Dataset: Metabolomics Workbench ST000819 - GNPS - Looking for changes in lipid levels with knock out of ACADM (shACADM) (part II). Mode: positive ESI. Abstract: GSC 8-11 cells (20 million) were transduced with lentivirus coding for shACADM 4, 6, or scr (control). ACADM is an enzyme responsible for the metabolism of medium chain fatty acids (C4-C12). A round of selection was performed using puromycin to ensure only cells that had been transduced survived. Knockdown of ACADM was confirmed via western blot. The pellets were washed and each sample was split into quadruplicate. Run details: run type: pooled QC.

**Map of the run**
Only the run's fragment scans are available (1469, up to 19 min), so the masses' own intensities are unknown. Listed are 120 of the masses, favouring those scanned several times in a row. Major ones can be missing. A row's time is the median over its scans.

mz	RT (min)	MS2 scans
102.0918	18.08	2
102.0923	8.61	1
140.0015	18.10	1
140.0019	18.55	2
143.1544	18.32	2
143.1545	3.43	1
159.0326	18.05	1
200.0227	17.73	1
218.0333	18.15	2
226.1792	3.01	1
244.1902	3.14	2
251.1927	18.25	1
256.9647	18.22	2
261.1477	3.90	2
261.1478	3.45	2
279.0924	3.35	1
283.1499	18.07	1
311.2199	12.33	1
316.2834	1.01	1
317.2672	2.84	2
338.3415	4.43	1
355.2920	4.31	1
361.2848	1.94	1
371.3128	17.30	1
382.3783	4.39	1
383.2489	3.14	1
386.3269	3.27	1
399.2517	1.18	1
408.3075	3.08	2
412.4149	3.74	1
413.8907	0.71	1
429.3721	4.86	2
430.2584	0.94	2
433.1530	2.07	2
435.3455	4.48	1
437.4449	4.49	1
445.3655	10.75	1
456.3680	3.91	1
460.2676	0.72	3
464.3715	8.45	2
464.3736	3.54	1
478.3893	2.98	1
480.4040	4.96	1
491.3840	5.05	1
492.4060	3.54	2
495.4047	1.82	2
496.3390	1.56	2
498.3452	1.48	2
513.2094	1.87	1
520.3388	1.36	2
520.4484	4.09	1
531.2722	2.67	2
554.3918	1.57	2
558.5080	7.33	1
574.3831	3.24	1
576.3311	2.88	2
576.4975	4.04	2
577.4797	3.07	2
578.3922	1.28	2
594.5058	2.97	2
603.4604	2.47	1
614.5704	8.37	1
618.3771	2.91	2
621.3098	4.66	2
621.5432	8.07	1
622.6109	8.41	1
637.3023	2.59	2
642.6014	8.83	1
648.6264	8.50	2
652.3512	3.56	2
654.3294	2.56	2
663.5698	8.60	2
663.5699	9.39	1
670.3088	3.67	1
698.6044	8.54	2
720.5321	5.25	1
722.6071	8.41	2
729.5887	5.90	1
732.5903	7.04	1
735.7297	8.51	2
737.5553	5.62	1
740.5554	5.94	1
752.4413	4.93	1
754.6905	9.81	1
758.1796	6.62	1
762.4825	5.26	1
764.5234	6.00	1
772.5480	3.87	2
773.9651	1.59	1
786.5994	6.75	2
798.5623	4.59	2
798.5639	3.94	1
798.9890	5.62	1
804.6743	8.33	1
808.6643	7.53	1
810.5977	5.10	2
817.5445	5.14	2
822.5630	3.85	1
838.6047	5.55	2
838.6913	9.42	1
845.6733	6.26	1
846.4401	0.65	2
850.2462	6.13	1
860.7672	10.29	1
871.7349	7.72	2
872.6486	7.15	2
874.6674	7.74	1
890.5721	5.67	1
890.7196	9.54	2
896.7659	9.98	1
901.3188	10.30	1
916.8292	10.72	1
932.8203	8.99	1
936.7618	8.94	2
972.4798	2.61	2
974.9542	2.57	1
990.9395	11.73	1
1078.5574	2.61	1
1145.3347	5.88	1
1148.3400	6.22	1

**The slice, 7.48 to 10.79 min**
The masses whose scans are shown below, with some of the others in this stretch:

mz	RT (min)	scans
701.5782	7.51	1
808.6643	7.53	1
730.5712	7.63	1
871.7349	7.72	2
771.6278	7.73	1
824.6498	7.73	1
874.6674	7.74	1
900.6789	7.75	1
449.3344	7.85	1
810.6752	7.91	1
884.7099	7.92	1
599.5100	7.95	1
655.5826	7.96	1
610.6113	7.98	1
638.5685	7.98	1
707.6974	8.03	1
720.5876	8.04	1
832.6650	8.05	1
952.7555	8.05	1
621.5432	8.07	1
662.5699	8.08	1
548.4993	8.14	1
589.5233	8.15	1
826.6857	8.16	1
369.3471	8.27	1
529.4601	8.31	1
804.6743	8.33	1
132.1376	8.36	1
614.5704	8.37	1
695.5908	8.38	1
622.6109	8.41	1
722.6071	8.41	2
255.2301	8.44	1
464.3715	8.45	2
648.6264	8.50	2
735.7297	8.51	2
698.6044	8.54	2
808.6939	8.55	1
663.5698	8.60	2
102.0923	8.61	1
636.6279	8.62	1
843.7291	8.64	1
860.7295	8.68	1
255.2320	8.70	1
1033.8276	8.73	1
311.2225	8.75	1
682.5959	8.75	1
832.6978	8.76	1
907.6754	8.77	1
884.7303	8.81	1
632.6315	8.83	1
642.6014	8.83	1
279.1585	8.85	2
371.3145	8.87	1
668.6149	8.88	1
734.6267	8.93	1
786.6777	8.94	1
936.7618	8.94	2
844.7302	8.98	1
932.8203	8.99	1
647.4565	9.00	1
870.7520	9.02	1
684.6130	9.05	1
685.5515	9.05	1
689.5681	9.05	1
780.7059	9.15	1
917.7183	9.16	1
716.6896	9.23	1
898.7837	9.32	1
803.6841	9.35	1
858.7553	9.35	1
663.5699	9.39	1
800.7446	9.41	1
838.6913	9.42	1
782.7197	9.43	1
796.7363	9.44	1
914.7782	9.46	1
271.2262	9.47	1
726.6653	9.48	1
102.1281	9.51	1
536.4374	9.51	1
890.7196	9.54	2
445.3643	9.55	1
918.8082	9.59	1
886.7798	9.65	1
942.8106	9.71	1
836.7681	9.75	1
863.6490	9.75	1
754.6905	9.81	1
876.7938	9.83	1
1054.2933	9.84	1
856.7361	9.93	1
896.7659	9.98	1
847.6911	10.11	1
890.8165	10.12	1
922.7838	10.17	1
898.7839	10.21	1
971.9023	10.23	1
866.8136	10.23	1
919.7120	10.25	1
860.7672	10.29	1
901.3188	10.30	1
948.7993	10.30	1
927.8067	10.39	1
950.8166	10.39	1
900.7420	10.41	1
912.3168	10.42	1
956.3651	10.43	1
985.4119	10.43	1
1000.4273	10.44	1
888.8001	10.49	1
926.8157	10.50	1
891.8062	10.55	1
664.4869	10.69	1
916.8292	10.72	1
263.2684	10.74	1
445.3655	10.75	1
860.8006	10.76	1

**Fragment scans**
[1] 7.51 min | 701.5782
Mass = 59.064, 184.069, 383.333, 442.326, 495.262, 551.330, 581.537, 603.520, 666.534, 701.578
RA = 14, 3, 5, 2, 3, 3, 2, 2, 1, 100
Ion formula probably C43H77N2O5+. Another ion of the same compound would help confirm this.

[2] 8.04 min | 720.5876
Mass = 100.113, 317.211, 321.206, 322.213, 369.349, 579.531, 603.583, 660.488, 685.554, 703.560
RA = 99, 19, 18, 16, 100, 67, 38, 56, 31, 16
Neutral losses: H2O + NH3 to 685.554. Small ions: 100.113 C6H14N+. Formula candidates: C45H79NNaO4+ 0.09.

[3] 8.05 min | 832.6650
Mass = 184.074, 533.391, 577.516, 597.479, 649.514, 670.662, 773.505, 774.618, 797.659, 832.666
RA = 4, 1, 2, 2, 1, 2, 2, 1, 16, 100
Ion formula probably C48H91NNaO8+. Another ion of the same compound would help confirm this.

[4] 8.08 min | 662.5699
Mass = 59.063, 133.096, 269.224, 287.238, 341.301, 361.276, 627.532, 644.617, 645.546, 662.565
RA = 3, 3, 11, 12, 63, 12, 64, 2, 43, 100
Neutral losses: NH3 to 645.546, H2O + NH3 to 627.532.

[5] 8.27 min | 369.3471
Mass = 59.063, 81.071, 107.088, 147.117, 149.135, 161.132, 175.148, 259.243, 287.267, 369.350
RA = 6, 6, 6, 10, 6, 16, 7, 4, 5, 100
Small ions: 161.132 C12H17+, 147.117 C11H15+. Formula candidates: C22H45N2O2+ 0.16.

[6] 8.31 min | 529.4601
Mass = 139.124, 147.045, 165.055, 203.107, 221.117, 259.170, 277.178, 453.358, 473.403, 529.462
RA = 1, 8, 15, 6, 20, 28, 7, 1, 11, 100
Tentatively CCCCCCCCCCCCCCCCCCOC(=O)C=Cc1cc(C(C)(C)C)c(O)c(C(C)(C)C)c1 or a related isomer (C35H60O3, [M+H]+). Confidence 0.67.
Peak assignments: m/z 529.462 C35H61O3+ (precursor) | m/z 277.178 C17H25O3+ | m/z 259.170 C17H23O2+ | m/z 221.117 C13H17O3+ | m/z 203.107 C13H15O2+ | m/z 165.055 C9H9O3+ | m/z 147.045 C9H7O2+

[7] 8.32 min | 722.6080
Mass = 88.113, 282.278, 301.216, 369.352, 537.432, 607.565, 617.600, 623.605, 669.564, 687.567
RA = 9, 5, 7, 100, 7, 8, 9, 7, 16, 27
Tentatively the lipid CE 20:4;O2 (C47H76O4, [M+NH4]+). This scan alone may not settle the call. Confidence 0.66.
Peak assignments: m/z 687.567 C47H75O3+ (H2O + NH3 lost) | m/z 669.564 C47H73O2+ (2 H2O + NH3 lost) | m/z 617.600 C45H77+ (C2H3NO4 lost) | m/z 607.565 C39H75O4+ (C8H5N lost) | m/z 537.432 C36H57O3+ (C11H23NO lost) | m/z 369.352 C27H45+ | m/z 301.216 C20H29O2+ | m/z 282.278 C18H36NO+

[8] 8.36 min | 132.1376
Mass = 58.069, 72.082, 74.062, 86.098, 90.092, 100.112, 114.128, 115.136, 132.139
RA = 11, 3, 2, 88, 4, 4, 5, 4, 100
The ion is C7H18NO+. This scan alone may not settle the call.

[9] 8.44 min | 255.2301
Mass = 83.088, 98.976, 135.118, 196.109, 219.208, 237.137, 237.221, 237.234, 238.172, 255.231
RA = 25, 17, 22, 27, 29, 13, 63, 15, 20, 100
Neutral losses: H2O to 237.221.

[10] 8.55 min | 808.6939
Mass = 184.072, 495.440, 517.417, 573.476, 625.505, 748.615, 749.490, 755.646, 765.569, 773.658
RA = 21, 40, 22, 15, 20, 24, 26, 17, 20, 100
Neutral losses: H2O + NH3 to 773.658.

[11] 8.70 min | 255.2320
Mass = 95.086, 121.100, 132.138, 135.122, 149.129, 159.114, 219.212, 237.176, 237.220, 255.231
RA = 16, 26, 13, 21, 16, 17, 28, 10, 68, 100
Likely formula C16H30O2 ([M+H]+, ion C16H31O2+). Confidence 0.84.
Peak assignments: m/z 255.231 C16H31O2+ (precursor) | m/z 237.220 C16H29O+ (H2O lost) | m/z 219.212 C16H27+ (2 H2O lost) | m/z 121.100 C9H13+ | m/z 95.086 C7H11+ (C9H20O2 lost)

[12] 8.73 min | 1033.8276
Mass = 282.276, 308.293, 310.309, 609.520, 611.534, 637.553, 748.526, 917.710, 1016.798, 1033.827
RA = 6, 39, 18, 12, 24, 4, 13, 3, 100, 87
Ion formula probably C61H114N2O8P+.

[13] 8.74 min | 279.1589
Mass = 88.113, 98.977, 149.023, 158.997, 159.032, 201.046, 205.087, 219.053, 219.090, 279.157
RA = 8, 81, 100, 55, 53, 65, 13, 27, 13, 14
Reads as calcium adduct ion (CaC10H27N2O4+). Confidence 0.73.

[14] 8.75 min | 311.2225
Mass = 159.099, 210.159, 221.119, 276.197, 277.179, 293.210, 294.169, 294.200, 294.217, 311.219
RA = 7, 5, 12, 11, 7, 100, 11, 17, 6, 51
Formula candidates: C18H31O4+ 0.61. The first would be C18H30O4 as [M+H]+. If C18H31O4+: assigned product ions: 293.210 C18H29O3+, 277.179 C17H25O3+.

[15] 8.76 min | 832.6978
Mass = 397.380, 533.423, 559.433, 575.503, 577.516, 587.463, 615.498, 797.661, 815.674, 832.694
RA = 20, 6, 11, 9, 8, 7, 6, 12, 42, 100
Neutral losses: NH3 to 815.674, H2O + NH3 to 797.661.

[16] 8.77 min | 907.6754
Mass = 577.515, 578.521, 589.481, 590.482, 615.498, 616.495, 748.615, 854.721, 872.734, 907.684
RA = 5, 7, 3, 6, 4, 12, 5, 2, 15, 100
The ion is C55H96KO7+. Confidence 0.93. Class: Glycerolipids. Another ion of the same compound would help confirm this.
Peak assignments: m/z 907.684 C55H96KO7+ (precursor) | m/z 748.615 C48H85KO3+• | m/z 616.495 C41H69KO+• | m/z 615.498 C39H67O5+ | m/z 590.482 C39H67KO+• | m/z 589.481 C37H65O5+ | m/z 578.521 C39H71K+•

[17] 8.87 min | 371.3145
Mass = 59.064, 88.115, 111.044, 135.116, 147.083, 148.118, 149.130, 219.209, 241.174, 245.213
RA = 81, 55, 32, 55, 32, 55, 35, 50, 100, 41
Ion formula probably C22H43O4+.

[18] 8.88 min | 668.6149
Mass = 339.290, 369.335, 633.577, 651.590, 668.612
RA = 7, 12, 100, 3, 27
The ion is C41H82NO5+. This scan alone may not settle the call.

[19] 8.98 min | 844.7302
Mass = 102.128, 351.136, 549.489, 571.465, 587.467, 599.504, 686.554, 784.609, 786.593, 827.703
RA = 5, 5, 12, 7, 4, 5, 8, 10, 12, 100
Neutral losses: NH3 to 827.703. Small ions: 102.128 C6H16N+.

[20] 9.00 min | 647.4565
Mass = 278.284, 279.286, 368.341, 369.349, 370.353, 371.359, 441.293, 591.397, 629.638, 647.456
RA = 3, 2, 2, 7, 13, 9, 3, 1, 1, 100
Ion formula probably C42H64O3P+. The call may need more than this one scan.

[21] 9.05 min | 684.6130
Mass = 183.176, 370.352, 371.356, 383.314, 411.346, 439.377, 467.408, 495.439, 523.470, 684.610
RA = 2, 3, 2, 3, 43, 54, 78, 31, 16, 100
Lipid: TG 38:0 (C41H78O6, [M+NH4]+).
Peak assignments: m/z 684.610 C41H82NO6+ (precursor) | m/z 523.470 C33H63O4+ (C8H19NO2 lost) | m/z 495.439 C31H59O4+ (C10H23NO2 lost) | m/z 467.408 C29H55O4+ | m/z 439.377 C27H51O4+ | m/z 411.346 C25H47O4+

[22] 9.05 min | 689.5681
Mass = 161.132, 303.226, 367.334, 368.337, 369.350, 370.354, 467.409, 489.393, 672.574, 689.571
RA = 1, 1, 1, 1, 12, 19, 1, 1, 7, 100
Comes out with scan 21, and the two masses fit one molecule, C41H78O6, as [M+NH4]+ there and [M+Na]+ here. The ion is then C41H78NaO6+.

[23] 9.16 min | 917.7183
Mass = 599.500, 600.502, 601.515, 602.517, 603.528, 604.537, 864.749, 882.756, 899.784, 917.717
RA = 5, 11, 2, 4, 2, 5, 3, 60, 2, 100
The ion is C57H98NaO7+. Another ion of the same compound would help confirm this.

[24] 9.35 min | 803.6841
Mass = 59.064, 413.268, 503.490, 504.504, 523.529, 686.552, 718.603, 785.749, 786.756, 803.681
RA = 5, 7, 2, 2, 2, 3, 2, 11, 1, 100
The ion is C49H91N2O6+. Another ion of the same compound would help confirm this.

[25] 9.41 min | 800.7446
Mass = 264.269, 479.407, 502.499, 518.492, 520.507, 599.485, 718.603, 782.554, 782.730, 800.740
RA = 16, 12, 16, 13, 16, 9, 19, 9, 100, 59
Likely formula C52H97NO4 ([M+H]+, ion C52H98NO4+).

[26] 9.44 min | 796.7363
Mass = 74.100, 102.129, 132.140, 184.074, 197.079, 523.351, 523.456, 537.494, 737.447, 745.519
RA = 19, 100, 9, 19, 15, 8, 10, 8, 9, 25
Ion formula probably C49H98NO6+.

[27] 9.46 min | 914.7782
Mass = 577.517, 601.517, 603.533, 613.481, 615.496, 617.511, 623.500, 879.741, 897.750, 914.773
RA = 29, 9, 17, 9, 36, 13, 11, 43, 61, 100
Neutral losses: H2O + NH3 to 879.741. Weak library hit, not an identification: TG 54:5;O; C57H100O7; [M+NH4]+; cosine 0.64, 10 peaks.

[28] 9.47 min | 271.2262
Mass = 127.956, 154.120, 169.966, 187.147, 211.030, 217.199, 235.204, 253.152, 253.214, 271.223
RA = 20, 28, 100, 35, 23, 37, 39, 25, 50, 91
No confident match or formula.

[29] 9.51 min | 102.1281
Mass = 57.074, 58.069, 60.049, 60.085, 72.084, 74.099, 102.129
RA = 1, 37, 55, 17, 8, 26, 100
Ion formula probably C6H16N+. Some main peaks are unassigned, so the spectrum may be mixed.

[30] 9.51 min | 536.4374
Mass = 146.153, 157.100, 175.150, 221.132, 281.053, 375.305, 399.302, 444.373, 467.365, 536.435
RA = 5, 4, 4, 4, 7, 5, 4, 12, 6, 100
Small ions: 146.153 C8H20NO+.

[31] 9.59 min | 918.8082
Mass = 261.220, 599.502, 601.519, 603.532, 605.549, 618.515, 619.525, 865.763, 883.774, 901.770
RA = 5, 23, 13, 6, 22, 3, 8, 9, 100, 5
Ion formula probably C57H108NO7+.
Peak assignments: m/z 883.774 C57H103O6+ (H2O + NH3 lost) | m/z 865.763 C57H101O5+ (2 H2O + NH3 lost) | m/z 605.549 C39H73O4+ | m/z 603.532 C39H71O4+ | m/z 601.519 C39H69O4+

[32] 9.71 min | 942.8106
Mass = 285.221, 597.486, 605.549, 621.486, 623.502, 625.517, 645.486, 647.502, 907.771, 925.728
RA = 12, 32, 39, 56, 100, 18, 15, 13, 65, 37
Ion formula probably C59H108NO7+.

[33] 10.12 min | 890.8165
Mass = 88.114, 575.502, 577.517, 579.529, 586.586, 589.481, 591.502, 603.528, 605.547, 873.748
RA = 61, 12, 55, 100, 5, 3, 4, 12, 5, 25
The ion is C56H108NO6+. This scan alone may not settle the call.

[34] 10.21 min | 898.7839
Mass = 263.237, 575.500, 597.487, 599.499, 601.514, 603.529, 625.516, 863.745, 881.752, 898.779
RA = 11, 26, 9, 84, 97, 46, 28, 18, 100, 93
Lipid: TG 54:5 (C57H100O6, [M+NH4]+).
Peak assignments: m/z 898.779 C57H104NO6+ (precursor) | m/z 863.745 C57H99O5+ (H2O + NH3 lost) | m/z 625.516 C41H69O4+ | m/z 597.487 C39H65O4+ | m/z 575.500 C37H67O4+ | m/z 263.237 C18H31O+

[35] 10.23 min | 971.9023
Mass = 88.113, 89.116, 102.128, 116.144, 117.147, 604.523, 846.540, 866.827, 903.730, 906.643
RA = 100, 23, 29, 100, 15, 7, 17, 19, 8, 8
Small ions: 116.144 C7H18N+, 102.128 C6H16N+.

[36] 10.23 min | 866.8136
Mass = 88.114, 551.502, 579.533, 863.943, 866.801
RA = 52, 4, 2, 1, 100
Ion formula probably C54H108NO6+.

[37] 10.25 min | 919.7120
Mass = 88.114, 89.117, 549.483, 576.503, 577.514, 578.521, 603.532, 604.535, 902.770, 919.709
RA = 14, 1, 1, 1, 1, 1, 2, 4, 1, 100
Comes out with scan 34, and the two masses fit one molecule, C57H100O6, as [M+NH4]+ there and [M+K]+ here. The ion is then C57H100KO6+.

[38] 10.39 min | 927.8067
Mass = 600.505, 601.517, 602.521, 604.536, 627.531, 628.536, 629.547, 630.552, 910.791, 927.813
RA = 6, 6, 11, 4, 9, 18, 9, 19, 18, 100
Ion formula probably C58H107N2O6+. Another ion of the same compound would help confirm this. Confidence 0.56.
Peak assignments: m/z 927.813 C58H107N2O6+ (precursor) | m/z 910.791 C58H104NO6+ (NH3 lost)

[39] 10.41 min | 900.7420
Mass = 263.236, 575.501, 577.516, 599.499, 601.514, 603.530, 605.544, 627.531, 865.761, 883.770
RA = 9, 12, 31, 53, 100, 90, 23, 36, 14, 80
Ion formula probably C54H103KNO6+. Another ion of the same compound would help confirm this.

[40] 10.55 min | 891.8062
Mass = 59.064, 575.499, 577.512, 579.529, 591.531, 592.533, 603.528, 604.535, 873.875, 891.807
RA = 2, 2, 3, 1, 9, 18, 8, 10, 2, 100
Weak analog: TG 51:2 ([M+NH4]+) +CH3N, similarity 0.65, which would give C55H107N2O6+.

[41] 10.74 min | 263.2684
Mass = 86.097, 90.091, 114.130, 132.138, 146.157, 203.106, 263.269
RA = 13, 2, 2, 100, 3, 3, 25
The ion at 132.138 would be the monomer if this is a proton-bound dimer. Small ions: 132.138 C7H18NO+.

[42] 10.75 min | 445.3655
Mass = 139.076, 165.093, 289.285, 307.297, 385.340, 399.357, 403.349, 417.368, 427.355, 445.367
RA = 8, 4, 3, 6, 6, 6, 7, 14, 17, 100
Neutral losses: H2O to 427.355. Small ions: 139.076 C8H11O2+.

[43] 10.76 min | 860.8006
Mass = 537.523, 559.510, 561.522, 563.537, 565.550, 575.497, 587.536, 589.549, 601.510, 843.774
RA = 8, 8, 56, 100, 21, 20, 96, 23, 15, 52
Neutral losses: NH3 to 843.774. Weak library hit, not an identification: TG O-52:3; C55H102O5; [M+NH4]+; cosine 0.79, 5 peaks.

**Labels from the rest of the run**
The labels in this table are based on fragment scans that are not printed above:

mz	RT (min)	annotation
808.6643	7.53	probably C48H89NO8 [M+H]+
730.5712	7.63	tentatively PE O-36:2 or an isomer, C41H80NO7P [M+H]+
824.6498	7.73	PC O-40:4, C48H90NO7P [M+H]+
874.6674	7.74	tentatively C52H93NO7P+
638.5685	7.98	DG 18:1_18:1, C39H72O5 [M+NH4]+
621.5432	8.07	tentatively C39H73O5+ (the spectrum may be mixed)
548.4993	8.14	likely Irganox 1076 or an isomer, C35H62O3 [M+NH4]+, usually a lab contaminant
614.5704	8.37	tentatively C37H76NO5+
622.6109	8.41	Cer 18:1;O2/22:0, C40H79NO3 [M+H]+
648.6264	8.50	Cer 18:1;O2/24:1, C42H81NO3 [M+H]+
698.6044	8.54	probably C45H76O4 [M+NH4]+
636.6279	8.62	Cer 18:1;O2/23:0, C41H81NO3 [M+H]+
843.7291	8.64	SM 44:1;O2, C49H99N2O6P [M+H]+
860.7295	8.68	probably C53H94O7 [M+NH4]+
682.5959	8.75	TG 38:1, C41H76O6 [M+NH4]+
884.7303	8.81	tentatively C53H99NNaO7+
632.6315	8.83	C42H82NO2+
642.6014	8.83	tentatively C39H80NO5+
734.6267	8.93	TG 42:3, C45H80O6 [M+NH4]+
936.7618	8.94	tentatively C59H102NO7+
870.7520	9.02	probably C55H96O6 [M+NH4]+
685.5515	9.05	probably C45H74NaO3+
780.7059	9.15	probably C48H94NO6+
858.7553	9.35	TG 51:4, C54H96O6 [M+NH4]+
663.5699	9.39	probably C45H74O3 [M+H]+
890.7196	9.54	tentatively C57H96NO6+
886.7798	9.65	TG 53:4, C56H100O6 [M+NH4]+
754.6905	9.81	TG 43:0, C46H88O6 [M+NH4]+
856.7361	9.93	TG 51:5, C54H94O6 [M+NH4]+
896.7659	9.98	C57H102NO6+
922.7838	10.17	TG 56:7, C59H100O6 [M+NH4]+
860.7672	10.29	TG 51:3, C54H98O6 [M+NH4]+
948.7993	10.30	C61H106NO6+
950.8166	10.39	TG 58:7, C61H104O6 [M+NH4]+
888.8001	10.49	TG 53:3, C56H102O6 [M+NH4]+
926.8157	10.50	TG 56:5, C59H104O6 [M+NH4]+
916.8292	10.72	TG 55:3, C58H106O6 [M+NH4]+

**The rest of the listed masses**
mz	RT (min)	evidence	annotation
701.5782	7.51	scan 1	tentatively C43H77N2O5+
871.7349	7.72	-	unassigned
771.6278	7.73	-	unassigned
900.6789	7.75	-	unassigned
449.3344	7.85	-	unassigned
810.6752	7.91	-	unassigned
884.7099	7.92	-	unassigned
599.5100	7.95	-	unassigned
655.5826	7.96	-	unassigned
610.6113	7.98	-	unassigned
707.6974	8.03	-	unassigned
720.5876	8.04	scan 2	unassigned
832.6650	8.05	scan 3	tentatively C48H91NNaO8+
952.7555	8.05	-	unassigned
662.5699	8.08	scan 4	unassigned
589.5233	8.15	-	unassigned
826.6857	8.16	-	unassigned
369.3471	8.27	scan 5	unassigned
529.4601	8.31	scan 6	tentatively CCCCCCCCCCCCCCCCCCOC(=O)C=Cc1cc(C(C)(C)C)c(O)c(C(C)(C)C)c1 or an isomer, C35H60O3 [M+H]+, usually a lab contaminant
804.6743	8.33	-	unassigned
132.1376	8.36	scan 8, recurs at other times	probably C7H18NO+ (perhaps background, or a peak's tail)
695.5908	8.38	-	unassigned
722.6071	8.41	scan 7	tentatively CE 20:4;O2, C47H76O4 [M+NH4]+
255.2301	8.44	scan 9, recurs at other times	unassigned (perhaps background, or a peak's tail)
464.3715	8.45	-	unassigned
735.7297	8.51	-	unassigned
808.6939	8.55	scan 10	unassigned
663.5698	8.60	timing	probably [M+H-H2O]+ of the molecule that gives 698.6044 (C45H76O4)
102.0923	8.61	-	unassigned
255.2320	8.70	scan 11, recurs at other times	probably C16H30O2 [M+H]+ (perhaps background, or a peak's tail)
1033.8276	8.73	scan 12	tentatively C61H114N2O8P+
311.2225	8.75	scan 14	unassigned
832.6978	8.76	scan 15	unassigned
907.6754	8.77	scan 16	probably C55H96KO7+
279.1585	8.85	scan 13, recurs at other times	probably a calcium adduct ion (perhaps background, or a peak's tail)
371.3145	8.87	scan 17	tentatively C22H43O4+
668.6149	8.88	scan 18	probably C41H82NO5+
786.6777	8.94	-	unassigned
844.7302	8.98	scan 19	unassigned
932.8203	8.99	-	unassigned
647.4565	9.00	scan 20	tentatively C42H64O3P+
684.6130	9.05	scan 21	TG 38:0, C41H78O6 [M+NH4]+
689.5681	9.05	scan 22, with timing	probably [M+Na]+ of the molecule that gives 684.6130 (TG 38:0)
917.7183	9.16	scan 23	probably C57H98NaO7+
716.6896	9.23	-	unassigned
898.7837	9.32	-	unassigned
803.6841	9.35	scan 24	probably C49H91N2O6+
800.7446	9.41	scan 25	probably C52H97NO4 [M+H]+
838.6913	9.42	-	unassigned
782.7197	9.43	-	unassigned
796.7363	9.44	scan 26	tentatively C49H98NO6+
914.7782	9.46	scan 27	unassigned
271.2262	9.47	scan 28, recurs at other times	unassigned (perhaps background, or a peak's tail)
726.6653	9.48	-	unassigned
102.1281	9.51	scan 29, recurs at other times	tentatively C6H16N+ (the spectrum may be mixed) (perhaps background, or a peak's tail)
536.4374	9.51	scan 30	unassigned
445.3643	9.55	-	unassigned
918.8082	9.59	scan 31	tentatively C57H108NO7+
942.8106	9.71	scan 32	tentatively C59H108NO7+
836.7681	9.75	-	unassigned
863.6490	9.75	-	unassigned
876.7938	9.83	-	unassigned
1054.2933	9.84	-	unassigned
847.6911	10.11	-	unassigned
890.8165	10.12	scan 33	probably C56H108NO6+
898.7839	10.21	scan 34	TG 54:5, C57H100O6 [M+NH4]+
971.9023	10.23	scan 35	unassigned
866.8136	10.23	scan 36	tentatively C54H108NO6+
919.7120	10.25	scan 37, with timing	probably [M+K]+ of the molecule that gives 898.7839 (TG 54:5)
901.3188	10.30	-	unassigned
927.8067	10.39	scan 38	tentatively C58H107N2O6+
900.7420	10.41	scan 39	tentatively C54H103KNO6+
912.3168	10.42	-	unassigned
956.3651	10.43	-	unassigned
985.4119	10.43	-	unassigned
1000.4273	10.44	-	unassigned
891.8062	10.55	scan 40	unassigned
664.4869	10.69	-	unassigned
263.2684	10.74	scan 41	unassigned
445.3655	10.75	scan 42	unassigned
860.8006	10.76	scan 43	unassigned

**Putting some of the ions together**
- At 8.54 min, 2 masses probably come from one molecule, C45H76O4: 698.6044 [M+NH4]+ and 663.5698 [M+H-H2O]+.
- At 9.05 min, 2 masses probably come from one molecule, TG 38:0 (C41H78O6): 684.6130 [M+NH4]+ and 689.5681 [M+Na]+.
- At 10.21 min, 2 masses probably come from one molecule, TG 54:5 (C57H100O6): 898.7839 [M+NH4]+ and 919.7120 [M+K]+.